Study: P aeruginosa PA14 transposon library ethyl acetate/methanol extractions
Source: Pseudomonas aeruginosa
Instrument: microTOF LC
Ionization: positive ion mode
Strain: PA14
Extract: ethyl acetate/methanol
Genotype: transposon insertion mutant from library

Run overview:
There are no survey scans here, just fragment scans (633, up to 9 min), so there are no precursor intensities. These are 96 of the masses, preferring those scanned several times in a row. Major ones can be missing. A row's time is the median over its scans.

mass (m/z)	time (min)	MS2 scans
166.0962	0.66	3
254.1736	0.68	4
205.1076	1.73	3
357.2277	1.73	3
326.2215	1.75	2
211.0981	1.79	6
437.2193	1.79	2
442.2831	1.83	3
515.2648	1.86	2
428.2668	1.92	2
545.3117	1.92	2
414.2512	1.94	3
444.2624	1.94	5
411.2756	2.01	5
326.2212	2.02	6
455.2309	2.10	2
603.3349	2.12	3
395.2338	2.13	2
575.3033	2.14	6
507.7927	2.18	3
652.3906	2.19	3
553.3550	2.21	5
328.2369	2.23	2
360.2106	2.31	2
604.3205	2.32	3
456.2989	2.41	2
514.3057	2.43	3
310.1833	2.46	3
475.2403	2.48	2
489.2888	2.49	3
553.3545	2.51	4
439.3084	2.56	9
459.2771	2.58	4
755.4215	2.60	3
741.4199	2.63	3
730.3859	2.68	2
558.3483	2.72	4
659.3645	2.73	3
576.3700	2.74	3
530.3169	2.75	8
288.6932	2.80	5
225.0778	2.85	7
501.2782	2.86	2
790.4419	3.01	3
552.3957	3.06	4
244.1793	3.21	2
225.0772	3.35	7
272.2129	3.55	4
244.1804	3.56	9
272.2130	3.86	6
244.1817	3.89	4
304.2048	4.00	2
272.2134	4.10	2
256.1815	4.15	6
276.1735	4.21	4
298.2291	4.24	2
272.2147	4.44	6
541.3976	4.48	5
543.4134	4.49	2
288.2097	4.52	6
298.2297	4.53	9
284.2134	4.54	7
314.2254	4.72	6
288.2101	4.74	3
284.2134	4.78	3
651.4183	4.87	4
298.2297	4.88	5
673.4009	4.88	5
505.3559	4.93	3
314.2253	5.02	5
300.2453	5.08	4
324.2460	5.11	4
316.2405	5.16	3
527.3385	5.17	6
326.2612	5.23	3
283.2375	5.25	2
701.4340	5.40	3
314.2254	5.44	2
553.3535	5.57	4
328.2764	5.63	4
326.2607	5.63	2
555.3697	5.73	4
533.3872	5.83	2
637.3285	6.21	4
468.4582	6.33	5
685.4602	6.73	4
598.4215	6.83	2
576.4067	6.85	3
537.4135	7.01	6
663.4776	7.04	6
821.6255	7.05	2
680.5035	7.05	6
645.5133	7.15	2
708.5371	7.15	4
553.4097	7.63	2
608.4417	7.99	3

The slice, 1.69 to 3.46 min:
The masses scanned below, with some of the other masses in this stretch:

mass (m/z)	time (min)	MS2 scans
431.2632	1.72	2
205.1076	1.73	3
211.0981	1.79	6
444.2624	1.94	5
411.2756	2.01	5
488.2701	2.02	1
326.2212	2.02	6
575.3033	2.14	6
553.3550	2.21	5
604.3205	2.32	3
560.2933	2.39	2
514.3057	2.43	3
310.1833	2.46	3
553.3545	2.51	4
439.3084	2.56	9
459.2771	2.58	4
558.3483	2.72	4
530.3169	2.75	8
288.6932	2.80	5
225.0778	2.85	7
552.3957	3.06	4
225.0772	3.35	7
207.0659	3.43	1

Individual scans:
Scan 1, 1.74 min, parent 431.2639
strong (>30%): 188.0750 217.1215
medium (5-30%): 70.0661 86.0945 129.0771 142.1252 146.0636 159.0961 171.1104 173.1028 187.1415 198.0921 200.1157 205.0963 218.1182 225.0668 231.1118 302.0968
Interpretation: Tentative composition C18H35N6O6+. Another ion of the same compound would help confirm this.
Annotated peaks:
  70.0661 C4H8N+
  129.0771 C4H9N4O+
  173.1028 C6H13N4O2+
  198.0921 C13H12NO+
  205.0963 C11H13N2O2+
  218.1182 C13H16NO2+
  225.0668 C13H9N2O2+
  231.1118 C13H15N2O2+

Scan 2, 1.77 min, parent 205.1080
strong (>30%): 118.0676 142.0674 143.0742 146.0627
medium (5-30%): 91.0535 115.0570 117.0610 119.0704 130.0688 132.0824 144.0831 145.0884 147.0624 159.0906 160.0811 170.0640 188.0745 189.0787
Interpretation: Probably not a sample metabolite as such: calcium adduct ion, CaC6H19N3O2+.

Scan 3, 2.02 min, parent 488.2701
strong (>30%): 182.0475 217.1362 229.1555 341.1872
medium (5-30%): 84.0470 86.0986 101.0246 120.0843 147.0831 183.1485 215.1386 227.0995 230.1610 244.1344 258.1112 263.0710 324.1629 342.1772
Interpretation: Tentative composition C21H38N5O8+. The call may need more than this one scan.
Annotated peaks:
  101.0246 C4H5O3+
  183.1485 C10H19N2O+
  215.1386 C10H19N2O3+
  227.0995 C5H15N4O6+
  229.1555 C11H21N2O3+
  244.1344 C15H18NO2+
  263.0710 C17H11O3+
  341.1872 C20H25N2O3+

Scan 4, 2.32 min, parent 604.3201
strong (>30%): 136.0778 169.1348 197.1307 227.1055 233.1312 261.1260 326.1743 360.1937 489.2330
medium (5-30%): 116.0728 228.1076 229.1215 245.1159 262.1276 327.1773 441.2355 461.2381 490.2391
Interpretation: [M+H]+ of C29H42N6O8; probably CC(C)C(N)C(=O)N1CCCC1C(=O)NC(Cc1ccc(O)cc1)C(=O)N1CCCC1C(=O)NC(CCC(N)=O)C(=O)O or a near isomer. Likely class: Polypeptides. The selected precursor is its M+1 isotope peak.

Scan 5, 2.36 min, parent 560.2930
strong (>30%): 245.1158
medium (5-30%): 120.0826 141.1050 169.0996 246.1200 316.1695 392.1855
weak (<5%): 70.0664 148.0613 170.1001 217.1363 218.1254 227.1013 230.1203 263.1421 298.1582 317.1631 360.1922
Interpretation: Ion C24H42N5O10+, likely [M+H]+ of C24H41N5O10; structure open. Likely class: Polypeptides. A better scan would help confirm this.
Annotated peaks:
  120.0826 C8H10N+
  169.0996 C13H13+
  316.1695 C10H26N3O8+
Possible structures for C24H41N5O10 [M+H]+ (probability):
  CCC(C)C(NC(=O)C(CCC(=O)O)NC(=O)C(N)C(C)O)C(=O)N1CCCC1C(=O)NC(C(=O)O)C(C)O (in silico) 0.10
  CC(C)CC(NC(=O)C(CCC(=O)O)NC(=O)C(N)C(C)O)C(=O)N1CCCC1C(=O)NC(C(=O)O)C(C)O (in silico) 0.06
  not listed 0.84

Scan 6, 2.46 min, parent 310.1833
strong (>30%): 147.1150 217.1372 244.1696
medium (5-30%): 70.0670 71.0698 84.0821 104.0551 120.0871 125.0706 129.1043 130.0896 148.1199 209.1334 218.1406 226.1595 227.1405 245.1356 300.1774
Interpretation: Tentative composition C20H24NO2+. The call may need more than this one scan.
Annotated peaks:
  84.0821 C5H10N+
  147.1150 C11H15+
  209.1334 C16H17+
  226.1595 C16H20N+ (C4H4O2 lost)
  227.1405 C16H19O+ (C4H5NO lost)
  244.1696 C16H22NO+ (C4H2O lost)

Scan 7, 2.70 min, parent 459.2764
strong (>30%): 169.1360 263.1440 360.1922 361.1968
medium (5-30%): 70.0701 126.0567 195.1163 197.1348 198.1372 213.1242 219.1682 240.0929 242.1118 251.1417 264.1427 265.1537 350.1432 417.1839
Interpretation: Tentative composition C27H39O6+. The call may need more than this one scan. Much of the strong signal is not assigned to this ion.

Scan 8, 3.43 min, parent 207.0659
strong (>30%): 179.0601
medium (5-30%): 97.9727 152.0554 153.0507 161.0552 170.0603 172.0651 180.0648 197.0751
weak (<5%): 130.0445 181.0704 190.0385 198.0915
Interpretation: Probably not a sample metabolite as such: calcium adduct ion, CaC6H14N3ONa+. A better scan would help confirm this.

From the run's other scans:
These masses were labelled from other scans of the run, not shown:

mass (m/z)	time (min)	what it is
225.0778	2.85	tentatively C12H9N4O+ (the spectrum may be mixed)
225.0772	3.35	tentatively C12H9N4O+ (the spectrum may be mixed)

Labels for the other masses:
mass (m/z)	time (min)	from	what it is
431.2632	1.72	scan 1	tentatively C18H35N6O6+
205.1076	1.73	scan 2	probably a calcium adduct ion
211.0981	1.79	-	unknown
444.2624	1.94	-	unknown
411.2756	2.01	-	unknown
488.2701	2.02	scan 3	tentatively C21H38N5O8+
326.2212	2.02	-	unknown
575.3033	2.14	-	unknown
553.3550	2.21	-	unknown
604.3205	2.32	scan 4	perhaps an isotope peak of C29H43N6O8+
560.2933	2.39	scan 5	probably C24H41N5O10 [M+H]+
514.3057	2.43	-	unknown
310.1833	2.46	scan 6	tentatively C20H24NO2+
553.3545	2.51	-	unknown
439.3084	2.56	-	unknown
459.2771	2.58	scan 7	tentatively C27H39O6+ (the spectrum may be mixed)
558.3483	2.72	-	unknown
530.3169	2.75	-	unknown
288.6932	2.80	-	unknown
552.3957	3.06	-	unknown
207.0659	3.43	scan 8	probably a calcium adduct ion